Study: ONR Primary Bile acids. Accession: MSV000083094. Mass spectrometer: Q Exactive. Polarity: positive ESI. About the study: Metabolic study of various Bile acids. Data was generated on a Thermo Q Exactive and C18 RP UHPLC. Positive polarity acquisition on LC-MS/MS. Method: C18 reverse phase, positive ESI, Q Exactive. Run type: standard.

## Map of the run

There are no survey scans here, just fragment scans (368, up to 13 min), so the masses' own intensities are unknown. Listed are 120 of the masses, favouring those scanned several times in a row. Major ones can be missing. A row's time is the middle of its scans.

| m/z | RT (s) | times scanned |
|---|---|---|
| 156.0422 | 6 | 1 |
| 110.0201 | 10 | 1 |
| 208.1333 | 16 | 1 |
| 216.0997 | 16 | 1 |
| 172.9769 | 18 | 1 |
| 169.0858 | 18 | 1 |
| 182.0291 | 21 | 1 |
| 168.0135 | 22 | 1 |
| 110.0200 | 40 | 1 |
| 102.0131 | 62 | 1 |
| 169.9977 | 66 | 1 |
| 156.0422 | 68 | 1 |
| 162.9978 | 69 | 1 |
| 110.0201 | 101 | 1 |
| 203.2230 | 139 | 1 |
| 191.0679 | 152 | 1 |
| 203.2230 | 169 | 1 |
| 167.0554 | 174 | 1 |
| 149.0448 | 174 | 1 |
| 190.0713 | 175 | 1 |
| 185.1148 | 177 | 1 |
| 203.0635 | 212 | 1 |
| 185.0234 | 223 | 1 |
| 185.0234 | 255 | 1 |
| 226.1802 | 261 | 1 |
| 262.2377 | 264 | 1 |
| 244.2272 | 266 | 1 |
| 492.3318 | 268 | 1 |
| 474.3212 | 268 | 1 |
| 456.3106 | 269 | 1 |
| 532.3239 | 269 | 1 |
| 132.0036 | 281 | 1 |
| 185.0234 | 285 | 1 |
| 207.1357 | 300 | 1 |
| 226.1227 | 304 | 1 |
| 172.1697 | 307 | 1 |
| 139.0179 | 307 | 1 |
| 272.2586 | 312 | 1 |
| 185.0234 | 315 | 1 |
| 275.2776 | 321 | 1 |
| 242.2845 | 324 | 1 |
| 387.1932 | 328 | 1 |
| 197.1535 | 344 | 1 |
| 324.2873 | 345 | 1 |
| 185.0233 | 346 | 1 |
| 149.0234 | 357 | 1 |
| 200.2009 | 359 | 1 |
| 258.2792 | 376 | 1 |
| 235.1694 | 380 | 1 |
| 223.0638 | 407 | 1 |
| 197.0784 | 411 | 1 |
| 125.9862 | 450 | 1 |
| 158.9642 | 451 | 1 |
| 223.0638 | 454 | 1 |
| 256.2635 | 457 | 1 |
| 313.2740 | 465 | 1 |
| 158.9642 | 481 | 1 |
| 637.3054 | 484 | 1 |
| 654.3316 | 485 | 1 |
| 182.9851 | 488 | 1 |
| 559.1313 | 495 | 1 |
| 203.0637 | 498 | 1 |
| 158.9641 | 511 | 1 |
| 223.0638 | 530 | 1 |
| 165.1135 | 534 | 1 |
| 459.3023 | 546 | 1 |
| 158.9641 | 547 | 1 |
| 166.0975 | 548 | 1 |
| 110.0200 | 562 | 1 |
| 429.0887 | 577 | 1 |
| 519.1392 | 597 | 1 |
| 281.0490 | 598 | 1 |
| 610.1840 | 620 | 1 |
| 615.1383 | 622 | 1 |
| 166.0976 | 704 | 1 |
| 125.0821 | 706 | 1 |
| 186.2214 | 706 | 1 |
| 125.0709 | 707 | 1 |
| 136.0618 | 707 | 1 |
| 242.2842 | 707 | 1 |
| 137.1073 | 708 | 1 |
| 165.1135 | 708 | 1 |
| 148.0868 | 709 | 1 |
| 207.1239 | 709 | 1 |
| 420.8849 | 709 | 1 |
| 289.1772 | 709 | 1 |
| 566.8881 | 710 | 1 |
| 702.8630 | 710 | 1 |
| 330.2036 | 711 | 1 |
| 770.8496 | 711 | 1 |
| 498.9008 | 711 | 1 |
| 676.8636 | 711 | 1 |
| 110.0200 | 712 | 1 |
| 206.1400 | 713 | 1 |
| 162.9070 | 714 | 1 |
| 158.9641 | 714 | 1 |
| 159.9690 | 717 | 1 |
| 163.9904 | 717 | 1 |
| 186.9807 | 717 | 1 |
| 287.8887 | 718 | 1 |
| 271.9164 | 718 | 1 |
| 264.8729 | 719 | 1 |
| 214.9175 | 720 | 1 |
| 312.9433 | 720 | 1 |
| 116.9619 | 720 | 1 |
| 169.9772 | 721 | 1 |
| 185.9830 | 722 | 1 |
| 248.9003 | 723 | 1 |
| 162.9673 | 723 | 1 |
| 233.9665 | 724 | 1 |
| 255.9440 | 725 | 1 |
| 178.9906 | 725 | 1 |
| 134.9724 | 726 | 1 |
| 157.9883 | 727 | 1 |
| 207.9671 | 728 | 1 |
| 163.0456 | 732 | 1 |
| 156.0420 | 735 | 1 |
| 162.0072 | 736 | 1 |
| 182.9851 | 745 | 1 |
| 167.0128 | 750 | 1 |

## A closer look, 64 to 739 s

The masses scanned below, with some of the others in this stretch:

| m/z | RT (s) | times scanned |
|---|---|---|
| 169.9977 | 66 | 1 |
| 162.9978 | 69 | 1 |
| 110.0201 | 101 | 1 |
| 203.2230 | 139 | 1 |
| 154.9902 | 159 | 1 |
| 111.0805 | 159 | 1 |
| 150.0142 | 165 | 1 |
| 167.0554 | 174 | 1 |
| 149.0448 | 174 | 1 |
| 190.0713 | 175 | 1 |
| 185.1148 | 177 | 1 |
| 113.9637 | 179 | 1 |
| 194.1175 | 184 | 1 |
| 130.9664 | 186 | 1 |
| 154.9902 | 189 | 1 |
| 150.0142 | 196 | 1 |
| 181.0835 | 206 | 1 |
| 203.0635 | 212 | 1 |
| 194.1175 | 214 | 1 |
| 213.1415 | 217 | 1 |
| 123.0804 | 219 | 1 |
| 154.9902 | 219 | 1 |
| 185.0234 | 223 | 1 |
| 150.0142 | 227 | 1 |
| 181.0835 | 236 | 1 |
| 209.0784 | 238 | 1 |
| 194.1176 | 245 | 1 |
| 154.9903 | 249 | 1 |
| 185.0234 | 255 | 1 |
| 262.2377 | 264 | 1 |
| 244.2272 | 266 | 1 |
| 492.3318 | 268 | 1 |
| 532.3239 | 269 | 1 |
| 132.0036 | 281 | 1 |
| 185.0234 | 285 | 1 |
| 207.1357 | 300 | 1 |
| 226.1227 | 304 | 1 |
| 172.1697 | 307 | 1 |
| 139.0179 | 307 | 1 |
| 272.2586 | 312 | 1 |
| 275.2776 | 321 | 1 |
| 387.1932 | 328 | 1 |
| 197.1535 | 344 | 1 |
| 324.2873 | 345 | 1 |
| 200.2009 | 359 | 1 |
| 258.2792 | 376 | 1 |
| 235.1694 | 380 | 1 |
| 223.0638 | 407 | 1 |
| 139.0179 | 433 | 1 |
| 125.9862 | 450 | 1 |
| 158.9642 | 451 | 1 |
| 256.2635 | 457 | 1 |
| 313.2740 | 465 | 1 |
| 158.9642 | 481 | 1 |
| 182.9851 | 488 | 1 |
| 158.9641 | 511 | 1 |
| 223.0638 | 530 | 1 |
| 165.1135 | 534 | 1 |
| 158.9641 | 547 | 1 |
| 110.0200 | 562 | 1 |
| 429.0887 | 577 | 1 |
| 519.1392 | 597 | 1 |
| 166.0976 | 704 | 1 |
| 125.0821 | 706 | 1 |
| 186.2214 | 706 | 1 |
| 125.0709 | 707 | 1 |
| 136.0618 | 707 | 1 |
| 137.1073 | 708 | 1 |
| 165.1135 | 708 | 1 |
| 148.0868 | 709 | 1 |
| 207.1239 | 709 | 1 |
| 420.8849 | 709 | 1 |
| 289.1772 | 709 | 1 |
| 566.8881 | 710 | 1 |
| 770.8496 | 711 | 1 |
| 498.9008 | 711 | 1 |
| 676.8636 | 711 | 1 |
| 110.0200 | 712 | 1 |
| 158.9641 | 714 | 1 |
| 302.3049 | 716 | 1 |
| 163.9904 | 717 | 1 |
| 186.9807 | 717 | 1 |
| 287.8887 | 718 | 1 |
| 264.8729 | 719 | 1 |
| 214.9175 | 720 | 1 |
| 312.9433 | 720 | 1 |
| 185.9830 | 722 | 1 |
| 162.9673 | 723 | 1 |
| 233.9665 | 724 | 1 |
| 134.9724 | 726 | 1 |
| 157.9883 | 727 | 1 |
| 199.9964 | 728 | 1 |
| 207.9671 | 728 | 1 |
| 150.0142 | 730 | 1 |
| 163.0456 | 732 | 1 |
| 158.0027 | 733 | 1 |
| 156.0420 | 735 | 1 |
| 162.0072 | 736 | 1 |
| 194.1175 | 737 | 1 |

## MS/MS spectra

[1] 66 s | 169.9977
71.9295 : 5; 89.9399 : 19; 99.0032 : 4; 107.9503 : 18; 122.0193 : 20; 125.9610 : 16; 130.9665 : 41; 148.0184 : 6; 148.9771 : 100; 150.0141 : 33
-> Likely inorganic or metal-containing ion.

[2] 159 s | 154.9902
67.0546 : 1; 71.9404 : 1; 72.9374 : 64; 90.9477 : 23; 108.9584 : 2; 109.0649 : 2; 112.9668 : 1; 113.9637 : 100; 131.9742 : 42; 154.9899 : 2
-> Likely inorganic or metal-containing ion.

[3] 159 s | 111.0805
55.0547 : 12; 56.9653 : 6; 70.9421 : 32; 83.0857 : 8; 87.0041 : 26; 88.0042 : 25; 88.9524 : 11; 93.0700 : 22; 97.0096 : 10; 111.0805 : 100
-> Best ion formula, uncertain: C7H11O+. The call may need more than this one scan.

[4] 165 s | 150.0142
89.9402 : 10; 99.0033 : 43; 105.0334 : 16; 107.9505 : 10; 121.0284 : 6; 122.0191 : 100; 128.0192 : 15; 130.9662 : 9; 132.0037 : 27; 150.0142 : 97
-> Neutral losses: H2O to 132.0037, CO to 122.0191.

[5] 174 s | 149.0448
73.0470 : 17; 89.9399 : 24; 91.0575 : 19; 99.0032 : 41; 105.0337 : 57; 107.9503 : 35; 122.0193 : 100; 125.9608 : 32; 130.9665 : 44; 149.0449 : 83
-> Unknown.

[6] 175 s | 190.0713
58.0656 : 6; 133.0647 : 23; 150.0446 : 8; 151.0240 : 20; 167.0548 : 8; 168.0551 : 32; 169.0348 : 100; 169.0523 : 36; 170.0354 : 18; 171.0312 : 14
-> Likely siloxane background ion. This scan alone may not settle the call.

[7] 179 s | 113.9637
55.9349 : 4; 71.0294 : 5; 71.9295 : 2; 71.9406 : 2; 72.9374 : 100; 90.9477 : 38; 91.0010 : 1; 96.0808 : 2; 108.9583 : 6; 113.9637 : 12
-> Likely iron adduct ion: FeC2H4NO+.

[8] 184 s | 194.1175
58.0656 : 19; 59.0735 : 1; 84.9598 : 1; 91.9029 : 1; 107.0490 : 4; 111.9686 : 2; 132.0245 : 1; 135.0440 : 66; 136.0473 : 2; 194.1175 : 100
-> [M]+ of C11H16NO2; best candidate, uncertain: (4-carboxyphenyl)methyl-trimethylazanium, C[N+](C)(C)Cc1ccc(C(=O)O)cc1.
Structure candidates for C11H16NO2 [M]+, most likely first: (4-carboxyphenyl)methyl-trimethylazanium, C[N+](C)(C)Cc1ccc(C(=O)O)cc1 0.58; (3-carboxyphenyl)methyl-trimethylazanium, C[N+](C)(C)Cc1cccc(C(=O)O)c1 0.06; none of these 0.36
Peaks: 194.1175 = C11H16NO2+ precursor; 135.0440 = C8H7O2+ (loss of C3H9N); 107.0490 = C7H7O+ (loss of C4H9NO); 58.0656 = C3H8N+

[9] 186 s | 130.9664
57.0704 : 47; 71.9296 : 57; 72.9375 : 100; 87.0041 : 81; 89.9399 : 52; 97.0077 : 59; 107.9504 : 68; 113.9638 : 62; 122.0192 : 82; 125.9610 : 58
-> Likely iron adduct ion: FeC2H5NO2+.

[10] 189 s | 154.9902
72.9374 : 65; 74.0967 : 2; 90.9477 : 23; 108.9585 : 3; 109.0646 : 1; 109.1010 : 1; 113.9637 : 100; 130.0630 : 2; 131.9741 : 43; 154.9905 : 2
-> Likely inorganic or metal-containing ion.

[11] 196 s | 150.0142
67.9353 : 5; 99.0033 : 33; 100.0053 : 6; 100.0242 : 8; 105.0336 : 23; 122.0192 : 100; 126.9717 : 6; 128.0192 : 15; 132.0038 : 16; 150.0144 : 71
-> Likely magnesium adduct ion: MgC4H7O3Na+.

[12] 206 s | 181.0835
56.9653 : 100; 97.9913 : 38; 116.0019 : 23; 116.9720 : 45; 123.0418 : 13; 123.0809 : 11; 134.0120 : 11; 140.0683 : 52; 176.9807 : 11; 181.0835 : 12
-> Best ion formula, uncertain: C8H14NaO3+. The call may need more than this one scan. Much of the strong signal is not assigned to this ion.

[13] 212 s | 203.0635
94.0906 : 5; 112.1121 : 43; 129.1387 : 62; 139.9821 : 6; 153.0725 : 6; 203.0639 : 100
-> Best ion formula, uncertain: C11H11N2S+. Much of the strong signal is not assigned to this ion.

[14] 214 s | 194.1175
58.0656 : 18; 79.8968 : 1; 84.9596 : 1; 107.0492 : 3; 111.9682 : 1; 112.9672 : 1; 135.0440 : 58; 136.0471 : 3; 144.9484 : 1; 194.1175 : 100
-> [M]+ of C11H16NO2; best candidate, uncertain: (4-carboxyphenyl)methyl-trimethylazanium, C[N+](C)(C)Cc1ccc(C(=O)O)cc1.
Structure candidates for C11H16NO2 [M]+, most likely first: (4-carboxyphenyl)methyl-trimethylazanium, C[N+](C)(C)Cc1ccc(C(=O)O)cc1 0.58; (3-carboxyphenyl)methyl-trimethylazanium, C[N+](C)(C)Cc1cccc(C(=O)O)c1 0.06; none of these 0.36
Peaks: 194.1175 = C11H16NO2+ precursor; 135.0440 = C8H7O2+ (loss of C3H9N); 107.0492 = C7H7O+ (loss of C4H9NO); 58.0656 = C3H8N+

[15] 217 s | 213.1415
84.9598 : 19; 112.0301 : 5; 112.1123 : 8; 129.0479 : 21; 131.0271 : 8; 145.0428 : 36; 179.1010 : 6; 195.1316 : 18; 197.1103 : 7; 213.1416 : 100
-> Neutral losses: H2O to 195.1316.

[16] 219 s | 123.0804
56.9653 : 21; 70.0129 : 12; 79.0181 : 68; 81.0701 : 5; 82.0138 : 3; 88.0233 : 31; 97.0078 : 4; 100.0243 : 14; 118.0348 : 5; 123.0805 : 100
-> Ion C8H11O+, likely [M+H]+ of C8H10O; structure open.

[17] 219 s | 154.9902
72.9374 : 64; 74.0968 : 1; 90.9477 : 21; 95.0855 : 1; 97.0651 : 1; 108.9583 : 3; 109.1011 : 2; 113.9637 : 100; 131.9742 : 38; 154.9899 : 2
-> Likely inorganic or metal-containing ion.

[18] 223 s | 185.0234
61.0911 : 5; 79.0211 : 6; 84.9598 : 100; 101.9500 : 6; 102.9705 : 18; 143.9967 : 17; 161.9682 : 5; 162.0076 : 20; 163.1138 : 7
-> Likely inorganic or metal-containing ion.

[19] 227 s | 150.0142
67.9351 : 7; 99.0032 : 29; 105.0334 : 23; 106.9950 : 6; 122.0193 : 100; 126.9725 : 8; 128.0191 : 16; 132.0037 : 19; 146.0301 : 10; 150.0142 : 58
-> Likely magnesium adduct ion: MgC4H7O3Na+.

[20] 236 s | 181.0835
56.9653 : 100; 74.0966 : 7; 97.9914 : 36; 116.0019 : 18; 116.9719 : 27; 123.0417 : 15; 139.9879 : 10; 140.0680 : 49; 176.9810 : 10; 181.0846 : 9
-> Best ion formula, uncertain: C8H14NaO3+. The call may need more than this one scan. Much of the strong signal is not assigned to this ion.

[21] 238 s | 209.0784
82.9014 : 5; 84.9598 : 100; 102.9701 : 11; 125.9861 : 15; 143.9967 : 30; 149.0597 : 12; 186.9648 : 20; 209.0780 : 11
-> Ion formula C9H14NaO4+; adduct and structure open. Another ion of the same compound would help confirm this. Much of the strong signal is not assigned to this ion.

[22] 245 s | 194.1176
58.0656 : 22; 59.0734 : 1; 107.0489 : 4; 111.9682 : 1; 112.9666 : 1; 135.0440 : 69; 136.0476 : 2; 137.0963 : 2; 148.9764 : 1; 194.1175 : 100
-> [M]+ of C11H16NO2; best candidate, uncertain: (4-carboxyphenyl)methyl-trimethylazanium, C[N+](C)(C)Cc1ccc(C(=O)O)cc1.
Structure candidates for C11H16NO2 [M]+, most likely first: (4-carboxyphenyl)methyl-trimethylazanium, C[N+](C)(C)Cc1ccc(C(=O)O)cc1 0.58; (3-carboxyphenyl)methyl-trimethylazanium, C[N+](C)(C)Cc1cccc(C(=O)O)c1 0.06; none of these 0.36
Peaks: 194.1175 = C11H16NO2+ precursor; 135.0440 = C8H7O2+ (loss of C3H9N); 107.0489 = C7H7O+ (loss of C4H9NO); 58.0656 = C3H8N+

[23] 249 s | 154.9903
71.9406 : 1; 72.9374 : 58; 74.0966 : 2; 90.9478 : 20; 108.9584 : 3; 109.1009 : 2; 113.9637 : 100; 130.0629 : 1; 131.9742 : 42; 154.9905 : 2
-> Likely inorganic or metal-containing ion.

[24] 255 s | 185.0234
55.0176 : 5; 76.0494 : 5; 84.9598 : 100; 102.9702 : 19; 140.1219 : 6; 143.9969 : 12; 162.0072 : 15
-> Likely calcium adduct ion: CaC5H9N2O3+.

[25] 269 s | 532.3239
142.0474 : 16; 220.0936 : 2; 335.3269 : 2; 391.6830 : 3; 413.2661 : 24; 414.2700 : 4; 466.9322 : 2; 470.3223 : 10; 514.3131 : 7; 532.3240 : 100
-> Likely Thr-CA, CC(O)C(NC(=O)CCC(C)C1CCC2C3C(O)CC4CC(O)CCC4(C)C3CC(O)C12C)C(=O)O or a close isomer (C28H47NO7, [M+Na]+).
Structure candidates for C28H47NO7 [M+Na]+, most likely first: Thr-CA, CC(O)C(NC(=O)CCC(C)C1CCC2C3C(O)CC4CC(O)CCC4(C)C3CC(O)C12C)C(=O)O 0.07; CC(O)C(NC(=O)CCC(C)C1C(O)CC2C3C(O)CC4CC(O)CCC4(C)C3CCC21C)C(=O)O (in silico) 0.03; none of these 0.90
Peaks: 532.3240 = C28H47NNaO7+ precursor; 514.3131 = C28H45NNaO6+ (loss of H2O); 413.2661 = C24H38NaO4+; 220.0936 = C10H15NNaO3+; 142.0474 = C4H9NNaO3+

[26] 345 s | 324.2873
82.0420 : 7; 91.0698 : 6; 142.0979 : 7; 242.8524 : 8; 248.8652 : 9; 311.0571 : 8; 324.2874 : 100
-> Ion formula C18H39NNaO2+; adduct and structure open. Another ion of the same compound would help confirm this.

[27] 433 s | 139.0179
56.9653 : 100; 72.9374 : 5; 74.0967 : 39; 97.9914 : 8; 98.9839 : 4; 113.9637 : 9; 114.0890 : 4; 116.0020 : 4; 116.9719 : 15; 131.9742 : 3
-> Likely inorganic or metal-containing ion.

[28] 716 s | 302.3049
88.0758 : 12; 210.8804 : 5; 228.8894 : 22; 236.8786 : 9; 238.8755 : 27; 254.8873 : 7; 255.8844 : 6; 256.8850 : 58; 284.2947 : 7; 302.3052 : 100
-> Neutral losses: H2O to 284.2947.

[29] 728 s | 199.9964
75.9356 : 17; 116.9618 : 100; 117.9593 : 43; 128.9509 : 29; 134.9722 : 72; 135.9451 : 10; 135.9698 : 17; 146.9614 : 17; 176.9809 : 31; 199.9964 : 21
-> Likely inorganic or metal-containing ion.

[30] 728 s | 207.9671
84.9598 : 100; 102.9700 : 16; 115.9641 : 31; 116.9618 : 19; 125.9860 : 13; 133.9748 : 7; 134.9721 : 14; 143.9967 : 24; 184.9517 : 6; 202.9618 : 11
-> Likely inorganic or metal-containing ion.

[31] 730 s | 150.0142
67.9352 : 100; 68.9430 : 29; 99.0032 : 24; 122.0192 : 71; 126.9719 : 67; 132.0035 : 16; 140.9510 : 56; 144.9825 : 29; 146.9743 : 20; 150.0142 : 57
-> Likely inorganic or metal-containing ion.

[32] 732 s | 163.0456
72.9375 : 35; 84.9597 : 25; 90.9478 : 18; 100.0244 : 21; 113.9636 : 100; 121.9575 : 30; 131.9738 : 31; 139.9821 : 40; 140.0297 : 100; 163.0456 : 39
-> Likely inorganic or metal-containing ion.

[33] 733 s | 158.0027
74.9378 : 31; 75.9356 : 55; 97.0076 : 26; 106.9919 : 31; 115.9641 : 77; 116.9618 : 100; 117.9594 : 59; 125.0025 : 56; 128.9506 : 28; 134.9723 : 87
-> Likely inorganic or metal-containing ion.

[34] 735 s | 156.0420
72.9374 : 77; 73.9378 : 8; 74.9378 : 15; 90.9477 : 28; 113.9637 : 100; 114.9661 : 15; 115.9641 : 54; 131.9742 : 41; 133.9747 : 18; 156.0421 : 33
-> Likely inorganic or metal-containing ion. This scan alone may not settle the call.

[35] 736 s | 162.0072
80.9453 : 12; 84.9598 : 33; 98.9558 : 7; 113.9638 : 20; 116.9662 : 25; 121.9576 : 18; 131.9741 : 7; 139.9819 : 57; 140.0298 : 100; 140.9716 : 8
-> Likely inorganic or metal-containing ion.

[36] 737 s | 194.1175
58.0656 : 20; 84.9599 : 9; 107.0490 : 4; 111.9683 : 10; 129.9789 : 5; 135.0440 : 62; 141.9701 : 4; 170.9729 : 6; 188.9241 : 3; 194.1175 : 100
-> Ion formula C11H16NO2+; adduct and structure open. This scan alone may not settle the call.
Structure candidates for C11H16NO2 [M]+, most likely first: (4-carboxyphenyl)methyl-trimethylazanium, C[N+](C)(C)Cc1ccc(C(=O)O)cc1 0.47; (3-carboxyphenyl)methyl-trimethylazanium, C[N+](C)(C)Cc1cccc(C(=O)O)c1 0.04; none of these 0.49
Peaks: 194.1175 = C11H16NO2+ precursor; 135.0440 = C8H7O2+ (loss of C3H9N); 107.0490 = C7H7O+ (loss of C4H9NO); 58.0656 = C3H8N+

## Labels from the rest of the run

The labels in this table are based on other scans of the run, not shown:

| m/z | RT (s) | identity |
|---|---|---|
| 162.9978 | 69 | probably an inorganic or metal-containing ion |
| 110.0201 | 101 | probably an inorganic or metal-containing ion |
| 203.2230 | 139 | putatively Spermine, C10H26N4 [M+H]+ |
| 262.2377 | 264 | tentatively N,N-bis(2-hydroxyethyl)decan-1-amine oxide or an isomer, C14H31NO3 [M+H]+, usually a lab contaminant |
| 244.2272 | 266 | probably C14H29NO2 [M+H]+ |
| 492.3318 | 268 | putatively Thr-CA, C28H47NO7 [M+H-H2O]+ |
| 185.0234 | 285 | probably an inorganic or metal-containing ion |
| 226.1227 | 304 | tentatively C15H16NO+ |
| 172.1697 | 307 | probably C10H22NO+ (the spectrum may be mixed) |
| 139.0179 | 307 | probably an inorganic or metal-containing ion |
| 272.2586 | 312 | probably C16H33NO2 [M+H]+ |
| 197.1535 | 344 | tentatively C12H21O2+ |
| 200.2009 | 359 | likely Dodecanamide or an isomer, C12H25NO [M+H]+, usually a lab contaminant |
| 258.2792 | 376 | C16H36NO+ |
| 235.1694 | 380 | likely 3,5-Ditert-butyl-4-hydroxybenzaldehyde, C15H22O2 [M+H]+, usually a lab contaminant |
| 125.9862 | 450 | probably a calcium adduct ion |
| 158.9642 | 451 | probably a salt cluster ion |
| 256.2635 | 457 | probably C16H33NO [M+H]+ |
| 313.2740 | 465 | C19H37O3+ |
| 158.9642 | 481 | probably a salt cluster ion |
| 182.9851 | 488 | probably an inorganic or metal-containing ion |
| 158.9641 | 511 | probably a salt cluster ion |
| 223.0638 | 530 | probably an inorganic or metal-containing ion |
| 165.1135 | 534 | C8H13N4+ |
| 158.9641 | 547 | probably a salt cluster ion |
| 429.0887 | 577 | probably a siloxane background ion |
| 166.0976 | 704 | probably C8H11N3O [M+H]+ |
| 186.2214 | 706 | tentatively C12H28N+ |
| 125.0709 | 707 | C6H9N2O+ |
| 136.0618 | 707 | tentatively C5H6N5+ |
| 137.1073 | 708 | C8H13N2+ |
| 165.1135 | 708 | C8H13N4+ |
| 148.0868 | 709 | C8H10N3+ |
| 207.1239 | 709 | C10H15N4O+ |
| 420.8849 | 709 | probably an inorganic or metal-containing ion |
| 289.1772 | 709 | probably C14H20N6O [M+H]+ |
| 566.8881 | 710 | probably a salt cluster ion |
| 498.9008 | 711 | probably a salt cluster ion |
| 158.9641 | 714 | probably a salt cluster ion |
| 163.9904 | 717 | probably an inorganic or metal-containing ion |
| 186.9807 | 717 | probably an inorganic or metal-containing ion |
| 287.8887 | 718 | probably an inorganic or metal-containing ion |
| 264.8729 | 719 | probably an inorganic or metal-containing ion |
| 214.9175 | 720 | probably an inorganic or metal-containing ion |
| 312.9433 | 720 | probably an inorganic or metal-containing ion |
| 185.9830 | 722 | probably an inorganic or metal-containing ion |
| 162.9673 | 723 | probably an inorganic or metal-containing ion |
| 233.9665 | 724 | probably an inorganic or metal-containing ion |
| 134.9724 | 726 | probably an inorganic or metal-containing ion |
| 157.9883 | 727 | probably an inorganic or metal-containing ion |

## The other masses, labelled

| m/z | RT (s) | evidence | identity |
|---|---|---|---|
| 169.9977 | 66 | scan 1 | probably an inorganic or metal-containing ion |
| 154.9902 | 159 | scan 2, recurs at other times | probably an inorganic or metal-containing ion (perhaps background, or a peak's tail) |
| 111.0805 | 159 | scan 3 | tentatively C7H11O+ |
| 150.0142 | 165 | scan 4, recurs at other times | unknown (perhaps background, or a peak's tail) |
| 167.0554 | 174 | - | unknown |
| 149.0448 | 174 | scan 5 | unknown |
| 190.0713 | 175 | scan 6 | probably a siloxane background ion |
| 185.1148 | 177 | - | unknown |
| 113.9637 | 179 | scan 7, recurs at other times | probably an iron adduct ion (perhaps background, or a peak's tail) |
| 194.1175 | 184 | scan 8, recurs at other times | tentatively (4-carboxyphenyl)methyl-trimethylazanium, C11H16NO2 [M]+, usually a lab contaminant (perhaps background, or a peak's tail) |
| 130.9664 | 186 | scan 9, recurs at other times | probably an iron adduct ion (perhaps background, or a peak's tail) |
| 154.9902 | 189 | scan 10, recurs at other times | probably an inorganic or metal-containing ion (perhaps background, or a peak's tail) |
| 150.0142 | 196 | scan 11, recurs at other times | probably a magnesium adduct ion (perhaps background, or a peak's tail) |
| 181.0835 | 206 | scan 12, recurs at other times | tentatively C8H14NaO3+ (the spectrum may be mixed) (perhaps background, or a peak's tail) |
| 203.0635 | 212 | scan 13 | tentatively C11H11N2S+ (the spectrum may be mixed) |
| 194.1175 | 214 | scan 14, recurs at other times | tentatively (4-carboxyphenyl)methyl-trimethylazanium, C11H16NO2 [M]+, usually a lab contaminant (perhaps background, or a peak's tail) |
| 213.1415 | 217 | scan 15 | unknown |
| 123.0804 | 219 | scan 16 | probably C8H10O [M+H]+ |
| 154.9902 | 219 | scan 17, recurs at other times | probably an inorganic or metal-containing ion (perhaps background, or a peak's tail) |
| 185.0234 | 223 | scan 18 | probably an inorganic or metal-containing ion |
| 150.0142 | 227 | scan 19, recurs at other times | probably a magnesium adduct ion (perhaps background, or a peak's tail) |
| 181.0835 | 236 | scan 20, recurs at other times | tentatively C8H14NaO3+ (the spectrum may be mixed) (perhaps background, or a peak's tail) |
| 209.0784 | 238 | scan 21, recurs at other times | probably C9H14NaO4+ (the spectrum may be mixed) (perhaps background, or a peak's tail) |
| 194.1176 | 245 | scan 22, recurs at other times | tentatively (4-carboxyphenyl)methyl-trimethylazanium, C11H16NO2 [M]+, usually a lab contaminant (perhaps background, or a peak's tail) |
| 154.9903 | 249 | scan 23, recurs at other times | probably an inorganic or metal-containing ion (perhaps background, or a peak's tail) |
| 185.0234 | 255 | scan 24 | probably a calcium adduct ion |
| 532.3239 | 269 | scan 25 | likely Thr-CA or an isomer, C28H47NO7 [M+Na]+ |
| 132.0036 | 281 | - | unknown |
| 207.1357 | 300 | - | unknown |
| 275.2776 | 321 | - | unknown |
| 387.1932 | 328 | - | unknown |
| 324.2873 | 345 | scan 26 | probably C18H39NNaO2+ |
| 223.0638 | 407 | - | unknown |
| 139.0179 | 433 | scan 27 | probably an inorganic or metal-containing ion |
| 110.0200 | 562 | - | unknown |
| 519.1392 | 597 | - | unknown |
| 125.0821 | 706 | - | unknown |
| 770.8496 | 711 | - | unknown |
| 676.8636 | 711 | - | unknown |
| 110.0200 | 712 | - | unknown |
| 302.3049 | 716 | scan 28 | unknown |
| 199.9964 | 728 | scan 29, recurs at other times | probably an inorganic or metal-containing ion (perhaps background, or a peak's tail) |
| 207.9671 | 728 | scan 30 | probably an inorganic or metal-containing ion |
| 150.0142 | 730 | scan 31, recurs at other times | probably an inorganic or metal-containing ion (perhaps background, or a peak's tail) |
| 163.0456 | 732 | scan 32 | probably an inorganic or metal-containing ion |
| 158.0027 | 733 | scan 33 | probably an inorganic or metal-containing ion |
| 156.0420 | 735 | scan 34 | probably an inorganic or metal-containing ion |
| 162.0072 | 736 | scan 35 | probably an inorganic or metal-containing ion |
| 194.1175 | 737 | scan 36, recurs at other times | probably C11H16NO2+ (perhaps background, or a peak's tail) |